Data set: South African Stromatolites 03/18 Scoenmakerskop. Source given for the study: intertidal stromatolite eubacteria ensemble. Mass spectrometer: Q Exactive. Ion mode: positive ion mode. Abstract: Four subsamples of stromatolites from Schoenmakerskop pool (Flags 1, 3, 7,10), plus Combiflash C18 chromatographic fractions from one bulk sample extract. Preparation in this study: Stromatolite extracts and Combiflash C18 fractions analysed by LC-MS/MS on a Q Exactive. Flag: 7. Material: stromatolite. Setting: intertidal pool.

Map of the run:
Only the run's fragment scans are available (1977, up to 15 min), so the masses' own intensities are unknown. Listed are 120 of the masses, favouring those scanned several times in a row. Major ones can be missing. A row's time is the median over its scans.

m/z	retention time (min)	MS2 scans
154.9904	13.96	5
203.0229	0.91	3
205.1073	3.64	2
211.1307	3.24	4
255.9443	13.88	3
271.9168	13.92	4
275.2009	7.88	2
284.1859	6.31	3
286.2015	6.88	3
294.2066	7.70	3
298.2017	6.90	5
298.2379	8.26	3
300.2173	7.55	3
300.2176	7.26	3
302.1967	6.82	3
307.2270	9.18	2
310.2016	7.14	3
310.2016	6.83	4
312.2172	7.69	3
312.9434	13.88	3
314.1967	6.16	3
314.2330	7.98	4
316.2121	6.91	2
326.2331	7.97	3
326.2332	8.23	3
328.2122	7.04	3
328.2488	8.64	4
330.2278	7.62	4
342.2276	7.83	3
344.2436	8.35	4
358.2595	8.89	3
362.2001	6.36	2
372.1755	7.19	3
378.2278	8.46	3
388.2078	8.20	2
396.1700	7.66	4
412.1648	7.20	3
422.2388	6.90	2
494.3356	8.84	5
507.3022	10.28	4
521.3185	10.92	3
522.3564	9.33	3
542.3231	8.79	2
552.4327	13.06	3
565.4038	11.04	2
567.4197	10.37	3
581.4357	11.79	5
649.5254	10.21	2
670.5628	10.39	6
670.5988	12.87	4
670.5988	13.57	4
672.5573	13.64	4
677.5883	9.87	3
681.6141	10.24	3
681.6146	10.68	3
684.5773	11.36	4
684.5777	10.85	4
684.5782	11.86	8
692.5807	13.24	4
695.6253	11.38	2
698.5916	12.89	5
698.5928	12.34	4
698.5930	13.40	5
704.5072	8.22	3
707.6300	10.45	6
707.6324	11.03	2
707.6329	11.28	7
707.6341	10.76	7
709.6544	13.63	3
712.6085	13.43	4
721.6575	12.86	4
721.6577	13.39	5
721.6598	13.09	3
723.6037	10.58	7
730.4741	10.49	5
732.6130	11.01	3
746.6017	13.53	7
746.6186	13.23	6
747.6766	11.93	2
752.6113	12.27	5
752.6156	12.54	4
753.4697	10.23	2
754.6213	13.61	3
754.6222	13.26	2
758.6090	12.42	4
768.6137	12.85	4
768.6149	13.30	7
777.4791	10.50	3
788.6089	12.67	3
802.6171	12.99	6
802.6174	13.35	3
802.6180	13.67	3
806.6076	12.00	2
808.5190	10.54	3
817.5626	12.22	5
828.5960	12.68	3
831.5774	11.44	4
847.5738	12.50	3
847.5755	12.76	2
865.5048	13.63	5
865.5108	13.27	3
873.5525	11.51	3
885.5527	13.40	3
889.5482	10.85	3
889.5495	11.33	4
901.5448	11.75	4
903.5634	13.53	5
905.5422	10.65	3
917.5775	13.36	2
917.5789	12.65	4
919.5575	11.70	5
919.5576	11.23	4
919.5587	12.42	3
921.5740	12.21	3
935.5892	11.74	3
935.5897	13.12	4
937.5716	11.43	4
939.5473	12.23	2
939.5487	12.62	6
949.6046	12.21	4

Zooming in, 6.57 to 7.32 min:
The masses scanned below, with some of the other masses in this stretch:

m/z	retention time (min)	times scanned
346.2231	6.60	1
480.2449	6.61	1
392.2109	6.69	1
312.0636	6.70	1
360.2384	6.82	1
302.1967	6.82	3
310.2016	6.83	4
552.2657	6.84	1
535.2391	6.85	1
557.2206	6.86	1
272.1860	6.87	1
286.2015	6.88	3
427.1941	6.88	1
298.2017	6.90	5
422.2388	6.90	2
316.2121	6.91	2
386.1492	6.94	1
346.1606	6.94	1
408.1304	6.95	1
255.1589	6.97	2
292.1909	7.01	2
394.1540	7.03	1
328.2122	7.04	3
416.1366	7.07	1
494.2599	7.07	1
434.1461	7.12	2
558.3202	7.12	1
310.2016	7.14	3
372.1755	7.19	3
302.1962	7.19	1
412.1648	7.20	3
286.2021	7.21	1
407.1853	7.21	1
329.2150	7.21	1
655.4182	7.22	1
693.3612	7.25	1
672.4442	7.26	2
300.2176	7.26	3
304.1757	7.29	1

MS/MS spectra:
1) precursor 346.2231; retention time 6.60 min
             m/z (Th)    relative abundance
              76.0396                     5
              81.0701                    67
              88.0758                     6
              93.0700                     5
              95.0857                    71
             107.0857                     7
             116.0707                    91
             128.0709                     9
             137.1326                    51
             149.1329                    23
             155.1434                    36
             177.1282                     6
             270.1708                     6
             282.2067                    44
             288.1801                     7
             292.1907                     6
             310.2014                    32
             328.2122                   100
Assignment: Ion C17H32NO6+, likely [M+H]+ of C17H31NO6; structure open. Estimated probability 0.83.
Peak formulas, by exact mass:
- 76.0396 = C2H6NO2+
- 81.0701 = C6H9+
- 88.0758 = C4H10NO+
- 93.0700 = C7H9+
- 95.0857 = C7H11+
- 107.0857 = C8H11+
- 116.0707 = C5H10NO2+
- 128.0709 = C6H10NO2+
- 137.1326 = C10H17+
- 149.1329 = C11H17+ (C6H15NO6 lost)
- 155.1434 = C10H19O+ (C7H13NO5 lost)
- 177.1282 = C12H17O+
- 270.1708 = C14H24NO4+ (C3H8O2 lost)
- 282.2067 = C16H28NO3+ (CH2O2 + H2O lost)
- 288.1801 = C14H26NO5+ (C3H6O lost)
- 292.1907 = C17H26NO3+ (3 H2O lost)
- 310.2014 = C17H28NO4+ (2 H2O lost)
- 328.2122 = C17H30NO5+ (H2O lost)

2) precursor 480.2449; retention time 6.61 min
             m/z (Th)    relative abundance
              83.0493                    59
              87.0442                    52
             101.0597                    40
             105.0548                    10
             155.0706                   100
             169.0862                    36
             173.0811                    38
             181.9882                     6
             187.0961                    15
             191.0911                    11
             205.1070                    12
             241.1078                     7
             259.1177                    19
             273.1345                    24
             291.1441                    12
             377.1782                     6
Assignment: Ion C21H38NO11+, likely [M+NH4]+ of C21H34O11; structure open. Estimated probability 1.00.
Peak formulas, by exact mass:
- 83.0493 = C5H7O+
- 87.0442 = C4H7O2+
- 101.0597 = C5H9O2+
- 105.0548 = C4H9O3+
- 155.0706 = C8H11O3+
- 169.0862 = C9H13O3+
- 173.0811 = C8H13O4+
- 187.0961 = C9H15O4+
- 191.0911 = C8H15O5+
- 205.1070 = C9H17O5+
- 241.1078 = C12H17O5+
- 259.1177 = C12H19O6+
- 273.1345 = C13H21O6+
- 291.1441 = C13H23O7+ (C8H15NO4 lost)

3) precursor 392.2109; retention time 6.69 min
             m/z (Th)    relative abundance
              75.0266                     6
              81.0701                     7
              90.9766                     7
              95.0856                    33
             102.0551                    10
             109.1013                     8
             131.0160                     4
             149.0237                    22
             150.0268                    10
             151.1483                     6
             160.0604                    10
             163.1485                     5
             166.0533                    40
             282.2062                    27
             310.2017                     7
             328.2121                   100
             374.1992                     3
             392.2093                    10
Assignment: Ion C18H34NO6S+, likely [M+H]+ of C18H33NO6S; structure open. Estimated probability 0.99.
Peak formulas, by exact mass:
- 75.0266 = C3H7S+
- 81.0701 = C6H9+
- 95.0856 = C7H11+
- 102.0551 = C4H8NO2+
- 109.1013 = C8H13+
- 131.0160 = C5H7O2S+
- 149.0237 = C8H5O3+
- 151.1483 = C11H19+
- 160.0604 = C6H10NO4+
- 163.1485 = C12H19+
- 166.0533 = C5H12NO3S+
- 282.2062 = C16H28NO3+ (C2H6O3S lost)
- 310.2017 = C17H28NO4+
- 328.2121 = C17H30NO5+ (CH4OS lost)
- 392.2093 = C18H34NO6S+ (precursor)

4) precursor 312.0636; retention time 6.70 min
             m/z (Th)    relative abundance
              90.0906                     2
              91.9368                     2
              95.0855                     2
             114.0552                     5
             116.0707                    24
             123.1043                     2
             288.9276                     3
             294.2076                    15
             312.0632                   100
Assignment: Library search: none. No confident formula. Small ions: 116.0707 C5H10NO2+, 114.0552 C5H8NO2+, 95.0855 C7H11+.

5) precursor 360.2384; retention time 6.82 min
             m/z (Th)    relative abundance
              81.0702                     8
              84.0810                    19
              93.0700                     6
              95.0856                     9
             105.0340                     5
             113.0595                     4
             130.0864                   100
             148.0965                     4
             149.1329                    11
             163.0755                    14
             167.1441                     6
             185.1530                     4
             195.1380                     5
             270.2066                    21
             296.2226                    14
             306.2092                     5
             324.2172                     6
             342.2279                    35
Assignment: Ion C18H34NO6+, likely [M+H]+ of C18H33NO6; structure open. Estimated probability 0.89. Class: Carboxylic acids and derivatives.
Peak formulas, by exact mass:
- 81.0702 = C6H9+
- 84.0810 = C5H10N+
- 93.0700 = C7H9+
- 95.0856 = C7H11+
- 105.0340 = C7H5O+
- 113.0595 = C6H9O2+
- 130.0864 = C6H12NO2+
- 148.0965 = C6H14NO3+
- 149.1329 = C11H17+
- 163.0755 = C10H11O2+
- 167.1441 = C11H19O+ (C7H15NO5 lost)
- 195.1380 = C12H19O2+ (C6H15NO4 lost)
- 270.2066 = C15H28NO3+ (C3H6O3 lost)
- 296.2226 = C17H30NO3+ (CH2O2 + H2O lost)
- 324.2172 = C18H30NO4+ (2 H2O lost)
- 342.2279 = C18H32NO5+ (H2O lost)

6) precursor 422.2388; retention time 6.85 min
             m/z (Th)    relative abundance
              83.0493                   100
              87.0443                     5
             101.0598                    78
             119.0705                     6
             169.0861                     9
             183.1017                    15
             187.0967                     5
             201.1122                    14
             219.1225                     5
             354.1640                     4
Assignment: Ion C19H36NO9+, likely [M+NH4]+ of C19H32O9; structure open. Estimated probability 0.98.
Peak formulas, by exact mass:
- 83.0493 = C5H7O+
- 87.0443 = C4H7O2+
- 101.0598 = C5H9O2+
- 119.0705 = C5H11O3+
- 169.0861 = C9H13O3+
- 183.1017 = C10H15O3+
- 187.0967 = C9H15O4+
- 201.1122 = C10H17O4+
- 219.1225 = C10H19O5+

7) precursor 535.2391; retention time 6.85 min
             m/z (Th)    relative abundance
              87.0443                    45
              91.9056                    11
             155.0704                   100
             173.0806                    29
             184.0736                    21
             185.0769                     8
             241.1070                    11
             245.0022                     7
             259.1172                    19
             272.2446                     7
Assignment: Ion formula C24H39O13+; adduct and structure open. Estimated probability 1.00.
Peak formulas, by exact mass:
- 87.0443 = C4H7O2+
- 155.0704 = C8H11O3+
- 173.0806 = C8H13O4+
- 241.1070 = C12H17O5+
- 259.1172 = C12H19O6+

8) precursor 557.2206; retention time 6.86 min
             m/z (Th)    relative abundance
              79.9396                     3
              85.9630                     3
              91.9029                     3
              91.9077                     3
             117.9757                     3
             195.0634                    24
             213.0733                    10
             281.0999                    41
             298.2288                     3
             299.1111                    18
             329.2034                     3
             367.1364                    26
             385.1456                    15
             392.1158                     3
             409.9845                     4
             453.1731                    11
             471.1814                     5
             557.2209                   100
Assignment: [M+Na]+ of C24H38O13; a weak lead is CC(O)CC(=O)OC(C)CC(=O)OC(C)CC(=O)OC(C)CC(=O)OC(C)CC(=O)OC(C)CC(=O)O or something close to it. Estimated probability 0.53. Class: Carboxylic acids and derivatives.
Peak formulas, by exact mass:
- 195.0634 = C8H12NaO4+
- 213.0733 = C8H14NaO5+
- 281.0999 = C12H18NaO6+
- 299.1111 = C12H20NaO7+
- 367.1364 = C16H24NaO8+ (C8H14O5 lost)
- 453.1731 = C20H30NaO10+ (C4H8O3 lost)
- 557.2209 = C24H38NaO13+ (precursor)
Candidates for C24H38O13 [M+Na]+, with the chance of each:
- CC(O)CC(=O)OC(C)CC(=O)OC(C)CC(=O)OC(C)CC(=O)OC(C)CC(=O)OC(C)CC(=O)O, p=0.46
- none of these, p=0.54

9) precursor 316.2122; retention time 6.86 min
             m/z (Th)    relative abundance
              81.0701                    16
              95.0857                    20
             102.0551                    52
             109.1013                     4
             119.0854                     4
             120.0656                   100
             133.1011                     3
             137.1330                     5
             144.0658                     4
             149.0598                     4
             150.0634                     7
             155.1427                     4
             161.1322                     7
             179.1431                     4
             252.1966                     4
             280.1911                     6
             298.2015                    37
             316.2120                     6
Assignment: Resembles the [M+H]+ spectrum of 3-hydroxydecanoyl threonine (CCCCCCCC(O)CC(=O)NC(C(=O)O)C(C)O, m/z 290.1962); the precursor differs by +C2H2. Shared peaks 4, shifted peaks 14. Likely C16H29NO5, observed as [M+H]+. Reads as C2H2 more (two carbons and a double bond). Treat the relationship as a lead only.
Peak formulas, by exact mass:
- 81.0701 = C6H9+
- 95.0857 = C7H11+
- 102.0551 = C4H8NO2+
- 109.1013 = C8H13+
- 119.0854 = C9H11+
- 120.0656 = C4H10NO3+ (C12H20O2 lost)
- 133.1011 = C10H13+
- 137.1330 = C10H17+ (C6H13NO5 lost)
- 144.0658 = C6H10NO3+ (C10H20O2 lost)
- 161.1322 = C12H17+
- 179.1431 = C12H19O+ (C4H11NO4 lost)
- 252.1966 = C15H26NO2+ (CH2O2 + H2O lost)
- 280.1911 = C16H26NO3+ (2 H2O lost)
- 298.2015 = C16H28NO4+ (H2O lost)
- 316.2120 = C16H30NO5+ (precursor)

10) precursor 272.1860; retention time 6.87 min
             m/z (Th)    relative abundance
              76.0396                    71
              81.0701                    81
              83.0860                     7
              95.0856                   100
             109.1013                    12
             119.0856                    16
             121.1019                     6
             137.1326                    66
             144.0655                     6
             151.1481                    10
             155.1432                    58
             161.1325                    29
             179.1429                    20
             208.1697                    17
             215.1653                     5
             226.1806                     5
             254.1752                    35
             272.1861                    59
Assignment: A weak lead: FA 12:1;O amide of glycine, C14H25NO4, [M+H]+. Estimated probability 0.58.
Peak formulas, by exact mass:
- 76.0396 = C2H6NO2+ (C12H20O2 lost)
- 81.0701 = C6H9+ (C8H17NO4 lost)
- 83.0860 = C6H11+ (C8H15NO4 lost)
- 95.0856 = C7H11+ (C7H15NO4 lost)
- 109.1013 = C8H13+ (C6H13NO4 lost)
- 119.0856 = C9H11+
- 121.1019 = C9H13+ (C5H13NO4 lost)
- 137.1326 = C10H17+ (C4H9NO4 lost)
- 144.0655 = C6H10NO3+ (C8H16O lost)
- 151.1481 = C11H19+ (C3H7NO4 lost)
- 155.1432 = C10H19O+ (C4H7NO3 lost)
- 161.1325 = C12H17+
- 179.1429 = C12H19O+ (C2H7NO3 lost)
- 208.1697 = C13H22NO+ (CH2O2 + H2O lost)
- 215.1653 = C12H23O3+ (C2H3NO lost)
- 226.1806 = C13H24NO2+ (CH2O2 lost)
- 254.1752 = C14H24NO3+ (H2O lost)
- 272.1861 = C14H26NO4+ (precursor)

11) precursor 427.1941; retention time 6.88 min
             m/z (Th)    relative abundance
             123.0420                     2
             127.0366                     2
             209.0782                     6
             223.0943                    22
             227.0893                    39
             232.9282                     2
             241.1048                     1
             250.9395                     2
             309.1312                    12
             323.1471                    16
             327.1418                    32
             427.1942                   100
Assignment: Comes out with scan 6, and the two masses fit one molecule, C19H32O9, as [M+NH4]+ there and [M+Na]+ here. So this ion is probably C19H32NaO9+.
Peak formulas, by exact mass:
- 123.0420 = C5H8NaO2+
- 127.0366 = C4H8NaO3+
- 209.0782 = C9H14NaO4+
- 223.0943 = C10H16NaO4+
- 227.0893 = C9H16NaO5+
- 309.1312 = C14H22NaO6+ (C5H10O3 lost)
- 323.1471 = C15H24NaO6+ (C4H8O3 lost)
- 327.1418 = C14H24NaO7+ (C5H8O2 lost)
- 427.1942 = C19H32NaO9+ (precursor)

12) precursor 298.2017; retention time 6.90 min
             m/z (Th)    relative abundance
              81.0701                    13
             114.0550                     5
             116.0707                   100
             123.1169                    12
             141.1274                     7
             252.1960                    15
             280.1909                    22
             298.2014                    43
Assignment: Comes out with scan 9, and the two masses fit one molecule, C16H29NO5, as [M+H]+ there and [M+H-H2O]+ here. The ion is then C16H28NO4+.
Peak formulas, by exact mass:
- 81.0701 = C6H9+
- 114.0550 = C5H8NO2+ (C11H20O2 lost)
- 116.0707 = C5H10NO2+ (C11H18O2 lost)
- 123.1169 = C9H15+ (C7H13NO4 lost)
- 252.1960 = C15H26NO2+ (CH2O2 lost)
- 280.1909 = C16H26NO3+ (H2O lost)
- 298.2014 = C16H28NO4+ (precursor)

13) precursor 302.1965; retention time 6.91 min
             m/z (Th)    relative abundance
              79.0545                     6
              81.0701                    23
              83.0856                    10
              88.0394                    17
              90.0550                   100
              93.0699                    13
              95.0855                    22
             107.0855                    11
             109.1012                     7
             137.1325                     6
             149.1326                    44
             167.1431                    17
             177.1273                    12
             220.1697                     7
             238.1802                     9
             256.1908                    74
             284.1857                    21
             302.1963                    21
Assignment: Ion C15H28NO5+, likely [M+H]+ of C15H27NO5; structure open. Estimated probability 0.97.
Peak formulas, by exact mass:
- 79.0545 = C6H7+
- 81.0701 = C6H9+
- 83.0856 = C6H11+
- 88.0394 = C3H6NO2+
- 90.0550 = C3H8NO2+
- 93.0699 = C7H9+
- 95.0855 = C7H11+
- 107.0855 = C8H11+ (C7H17NO5 lost)
- 109.1012 = C8H13+ (C7H15NO5 lost)
- 137.1325 = C10H17+ (C5H11NO5 lost)
- 149.1326 = C11H17+ (C4H11NO5 lost)
- 167.1431 = C11H19O+ (C4H9NO4 lost)
- 177.1273 = C12H17O+
- 220.1697 = C14H22NO+
- 238.1802 = C14H24NO2+ (CH2O2 + H2O lost)
- 256.1908 = C14H26NO3+ (CH2O2 lost)
- 284.1857 = C15H26NO4+ (H2O lost)
- 302.1963 = C15H28NO5+ (precursor)

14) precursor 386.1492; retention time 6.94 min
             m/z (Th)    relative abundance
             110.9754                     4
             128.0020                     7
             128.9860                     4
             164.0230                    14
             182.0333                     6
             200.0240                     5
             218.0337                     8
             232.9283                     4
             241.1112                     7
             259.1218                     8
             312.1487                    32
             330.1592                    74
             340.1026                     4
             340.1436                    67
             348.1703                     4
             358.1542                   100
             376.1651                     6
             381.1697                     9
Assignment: Reads as metal adduct ion. Estimated probability 0.56.

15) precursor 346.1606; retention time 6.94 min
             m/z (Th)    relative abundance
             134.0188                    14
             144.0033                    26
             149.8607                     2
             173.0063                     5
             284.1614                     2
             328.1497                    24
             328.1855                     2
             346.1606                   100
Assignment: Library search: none. Tentative formulas, best first: C16H29NO3PS+, score 0.48. Mass differences fit H2O to 328.1497.

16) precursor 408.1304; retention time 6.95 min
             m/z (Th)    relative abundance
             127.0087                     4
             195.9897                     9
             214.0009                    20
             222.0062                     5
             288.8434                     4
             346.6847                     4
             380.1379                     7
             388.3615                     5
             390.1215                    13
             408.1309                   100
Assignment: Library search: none. Tentative formulas, best first: C14H29NNaO7P2+, score 0.09.

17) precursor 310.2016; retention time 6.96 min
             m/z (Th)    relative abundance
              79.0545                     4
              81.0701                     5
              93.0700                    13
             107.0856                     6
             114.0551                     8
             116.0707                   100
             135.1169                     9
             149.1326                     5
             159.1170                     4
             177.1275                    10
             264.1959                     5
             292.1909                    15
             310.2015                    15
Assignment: Ion formula C17H28NO4+; adduct and structure open. Estimated probability 1.00.
Peak formulas, by exact mass:
- 81.0701 = C6H9+
- 93.0700 = C7H9+
- 107.0856 = C8H11+
- 114.0551 = C5H8NO2+ (C12H20O2 lost)
- 116.0707 = C5H10NO2+ (C12H18O2 lost)
- 135.1169 = C10H15+ (C7H13NO4 lost)
- 149.1326 = C11H17+ (C6H11NO4 lost)
- 159.1170 = C12H15+ (C5H13NO4 lost)
- 177.1275 = C12H17O+ (C5H11NO3 lost)
- 264.1959 = C16H26NO2+ (CH2O2 lost)
- 292.1909 = C17H26NO3+ (H2O lost)
- 310.2015 = C17H28NO4+ (precursor)

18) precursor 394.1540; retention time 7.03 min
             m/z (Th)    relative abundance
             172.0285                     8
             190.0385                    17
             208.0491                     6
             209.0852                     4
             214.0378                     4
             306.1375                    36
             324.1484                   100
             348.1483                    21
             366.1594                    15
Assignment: Reads as metal adduct ion. Estimated probability 0.55.

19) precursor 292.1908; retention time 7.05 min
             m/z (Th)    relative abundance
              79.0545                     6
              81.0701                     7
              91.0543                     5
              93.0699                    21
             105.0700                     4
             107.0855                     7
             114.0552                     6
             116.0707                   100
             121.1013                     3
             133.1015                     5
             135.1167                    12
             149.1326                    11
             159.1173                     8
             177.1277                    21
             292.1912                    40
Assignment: Ion formula C17H26NO3+; adduct and structure open. Estimated probability 1.00.
Peak formulas, by exact mass:
- 79.0545 = C6H7+
- 81.0701 = C6H9+
- 91.0543 = C7H7+
- 93.0699 = C7H9+ (C10H17NO3 lost)
- 107.0855 = C8H11+ (C9H15NO3 lost)
- 114.0552 = C5H8NO2+ (C12H18O lost)
- 116.0707 = C5H10NO2+ (C12H16O lost)
- 133.1015 = C10H13+ (C7H13NO3 lost)
- 135.1167 = C10H15+ (C7H11NO3 lost)
- 149.1326 = C11H17+ (C6H9NO3 lost)
- 159.1173 = C12H15+ (C5H11NO3 lost)
- 177.1277 = C12H17O+ (C5H9NO2 lost)
- 292.1912 = C17H26NO3+ (precursor)

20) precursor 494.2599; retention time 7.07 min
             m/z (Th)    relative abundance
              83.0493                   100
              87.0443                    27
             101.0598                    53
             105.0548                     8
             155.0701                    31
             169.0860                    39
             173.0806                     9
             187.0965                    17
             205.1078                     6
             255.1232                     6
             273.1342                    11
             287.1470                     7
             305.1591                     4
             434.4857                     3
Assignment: Ion C22H40NO11+, likely [M+NH4]+ of C22H36O11; structure open. Estimated probability 0.99.
Peak formulas, by exact mass:
- 83.0493 = C5H7O+
- 87.0443 = C4H7O2+
- 101.0598 = C5H9O2+
- 105.0548 = C4H9O3+
- 155.0701 = C8H11O3+
- 169.0860 = C9H13O3+
- 173.0806 = C8H13O4+
- 187.0965 = C9H15O4+
- 205.1078 = C9H17O5+
- 255.1232 = C13H19O5+
- 273.1342 = C13H21O6+
- 305.1591 = C14H25O7+ (C8H15NO4 lost)

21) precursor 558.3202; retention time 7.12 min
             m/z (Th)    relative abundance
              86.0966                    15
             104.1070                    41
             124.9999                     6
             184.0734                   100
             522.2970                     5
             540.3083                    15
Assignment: A weak lead: LPC 20:5;O, C28H48NO8P, [M+H]+. Estimated probability 0.67.
Peak formulas, by exact mass:
- 86.0966 = C5H12N+
- 104.1070 = C5H14NO+
- 124.9999 = C2H6O4P+
- 184.0734 = C5H15NO4P+
- 522.2970 = C28H45NO6P+ (2 H2O lost)
- 540.3083 = C28H47NO7P+ (H2O lost)

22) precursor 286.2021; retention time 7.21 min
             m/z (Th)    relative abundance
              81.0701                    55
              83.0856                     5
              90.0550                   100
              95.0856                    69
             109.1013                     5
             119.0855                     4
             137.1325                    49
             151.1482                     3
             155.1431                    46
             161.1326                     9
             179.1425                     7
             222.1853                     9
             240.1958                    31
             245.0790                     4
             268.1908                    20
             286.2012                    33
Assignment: Ion formula C15H28NO4+; adduct and structure open. Estimated probability 1.00.
Peak formulas, by exact mass:
- 81.0701 = C6H9+
- 83.0856 = C6H11+
- 90.0550 = C3H8NO2+ (C12H20O2 lost)
- 95.0856 = C7H11+ (C8H17NO4 lost)
- 109.1013 = C8H13+ (C7H15NO4 lost)
- 137.1325 = C10H17+ (C5H11NO4 lost)
- 155.1431 = C10H19O+ (C5H9NO3 lost)
- 161.1326 = C12H17+
- 179.1425 = C12H19O+ (C3H9NO3 lost)
- 222.1853 = C14H24NO+ (CH2O2 + H2O lost)
- 240.1958 = C14H26NO2+ (CH2O2 lost)
- 268.1908 = C15H26NO3+ (H2O lost)
- 286.2012 = C15H28NO4+ (precursor)

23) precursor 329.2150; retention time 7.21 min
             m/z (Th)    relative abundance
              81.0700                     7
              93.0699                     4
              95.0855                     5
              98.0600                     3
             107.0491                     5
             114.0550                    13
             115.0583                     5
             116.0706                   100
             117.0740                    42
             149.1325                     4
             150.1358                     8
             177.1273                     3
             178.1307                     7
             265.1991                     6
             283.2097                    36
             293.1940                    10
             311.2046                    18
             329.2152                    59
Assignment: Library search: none. No confident formula. Mass differences fit H2O to 311.2046, 2 H2O to 293.1940, CH2O2 to 283.2097. Small ions: 116.0706 C5H10NO2+, 114.0550 C5H8NO2+, 81.0700 C6H9+.

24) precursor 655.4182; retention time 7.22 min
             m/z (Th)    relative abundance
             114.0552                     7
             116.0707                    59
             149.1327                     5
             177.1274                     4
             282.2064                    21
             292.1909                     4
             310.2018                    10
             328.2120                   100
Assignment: Possibly a dimer of the ion at 328.2120. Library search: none. Tentative formulas, best first: C34H59N2O10+, score 0.19. Small ions: 116.0707 C5H10NO2+, 114.0552 C5H8NO2+.

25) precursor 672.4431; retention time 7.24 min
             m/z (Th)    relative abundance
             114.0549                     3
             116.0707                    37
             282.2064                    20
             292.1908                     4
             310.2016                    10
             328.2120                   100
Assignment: Ion formula C34H62N3O10+; adduct and structure open. Estimated probability 0.95. Class: Carboxylic acids and derivatives. Another ion of the same compound would help confirm this.
Peak formulas, by exact mass:
- 116.0707 = C5H10NO2+
- 282.2064 = C16H28NO3+
- 310.2016 = C17H28NO4+
- 328.2120 = C17H30NO5+

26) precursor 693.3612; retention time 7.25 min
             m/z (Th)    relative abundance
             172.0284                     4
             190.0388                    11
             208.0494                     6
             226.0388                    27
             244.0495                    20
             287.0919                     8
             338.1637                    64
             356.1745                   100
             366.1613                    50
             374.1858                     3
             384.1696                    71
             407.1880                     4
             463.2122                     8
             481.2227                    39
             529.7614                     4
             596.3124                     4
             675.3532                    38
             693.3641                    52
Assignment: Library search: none. Tentative formulas, best first: C39H48F3N4O4+, score 0.61; C38H54NaO10+, score 0.39. The first would be C39H47F3N4O4 as [M+H]+.

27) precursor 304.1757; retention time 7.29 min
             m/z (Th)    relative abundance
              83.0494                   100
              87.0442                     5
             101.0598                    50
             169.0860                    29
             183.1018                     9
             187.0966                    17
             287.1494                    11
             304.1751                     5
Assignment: Ion formula C14H26NO6+; adduct and structure open. Estimated probability 1.00.
Peak formulas, by exact mass:
- 83.0494 = C5H7O+
- 87.0442 = C4H7O2+
- 101.0598 = C5H9O2+
- 169.0860 = C9H13O3+ (C5H13NO3 lost)
- 183.1018 = C10H15O3+ (C4H11NO3 lost)
- 187.0966 = C9H15O4+ (C5H11NO2 lost)
- 287.1494 = C14H23O6+ (NH3 lost)
- 304.1751 = C14H26NO6+ (precursor)

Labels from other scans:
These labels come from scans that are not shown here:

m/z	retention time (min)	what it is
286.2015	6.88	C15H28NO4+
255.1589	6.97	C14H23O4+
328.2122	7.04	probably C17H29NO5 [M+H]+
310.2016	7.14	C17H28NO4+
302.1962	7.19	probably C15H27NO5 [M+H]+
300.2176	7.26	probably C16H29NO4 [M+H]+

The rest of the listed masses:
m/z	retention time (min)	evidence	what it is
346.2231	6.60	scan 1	probably C17H31NO6 [M+H]+
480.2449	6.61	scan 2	probably C21H34O11 [M+NH4]+
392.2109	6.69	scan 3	probably C18H33NO6S [M+H]+
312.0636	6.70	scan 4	unknown
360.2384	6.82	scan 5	probably C18H33NO6 [M+H]+
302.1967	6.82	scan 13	probably C15H27NO5 [M+H]+
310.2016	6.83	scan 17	C17H28NO4+
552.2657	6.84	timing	probably [M+NH4]+ of the molecule that gives 557.2206 (C24H38O13), usually a lab contaminant
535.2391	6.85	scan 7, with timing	probably [M+H]+ of the molecule that gives 557.2206 (C24H38O13), usually a lab contaminant
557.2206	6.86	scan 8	tentatively CC(O)CC(=O)OC(C)CC(=O)OC(C)CC(=O)OC(C)CC(=O)OC(C)CC(=O)OC(C)CC(=O)O or an isomer, C24H38O13 [M+Na]+, usually a lab contaminant
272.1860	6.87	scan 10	tentatively FA 12:1;O amide of glycine, C14H25NO4 [M+H]+
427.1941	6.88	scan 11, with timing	probably [M+Na]+ of the molecule that gives 422.2388 (C19H32O9)
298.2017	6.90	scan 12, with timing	probably [M+H-H2O]+ of the molecule that gives 316.2121 (C16H29NO5)
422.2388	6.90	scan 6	probably C19H32O9 [M+NH4]+
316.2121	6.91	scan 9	probably C16H29NO5 [M+H]+
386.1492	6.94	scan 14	probably a metal adduct ion
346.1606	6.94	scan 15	unknown
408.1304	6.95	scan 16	unknown
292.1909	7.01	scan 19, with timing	probably [M+H-2H2O]+ of the molecule that gives 328.2122 (C17H29NO5)
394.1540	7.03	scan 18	probably a metal adduct ion
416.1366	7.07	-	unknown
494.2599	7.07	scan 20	probably C22H36O11 [M+NH4]+
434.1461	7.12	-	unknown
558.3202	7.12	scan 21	tentatively LPC 20:5;O, C28H48NO8P [M+H]+
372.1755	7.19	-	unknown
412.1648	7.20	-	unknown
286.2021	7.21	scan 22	C15H28NO4+
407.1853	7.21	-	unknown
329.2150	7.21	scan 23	unknown
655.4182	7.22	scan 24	unknown
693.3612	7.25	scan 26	unknown
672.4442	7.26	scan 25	probably C34H62N3O10+
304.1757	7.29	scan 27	C14H26NO6+

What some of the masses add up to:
- At 6.86 min, 3 masses probably come from one molecule, tentatively CC(O)CC(=O)OC(C)CC(=O)OC(C)CC(=O)OC(C)CC(=O)OC(C)CC(=O)OC(C)CC(=O)O or an isomer (C24H38O13), usually a lab contaminant: 557.2206 [M+Na]+, 535.2391 [M+H]+ and 552.2657 [M+NH4]+.
- At 6.90 min, 2 masses probably come from one molecule, C19H32O9: 422.2388 [M+NH4]+ and 427.1941 [M+Na]+.
- At 6.91 min, 2 masses probably come from one molecule, C16H29NO5: 316.2121 [M+H]+ and 298.2017 [M+H-H2O]+.
- At 7.04 min, 2 masses probably come from one molecule, C17H29NO5: 328.2122 [M+H]+ and 292.1909 [M+H-2H2O]+.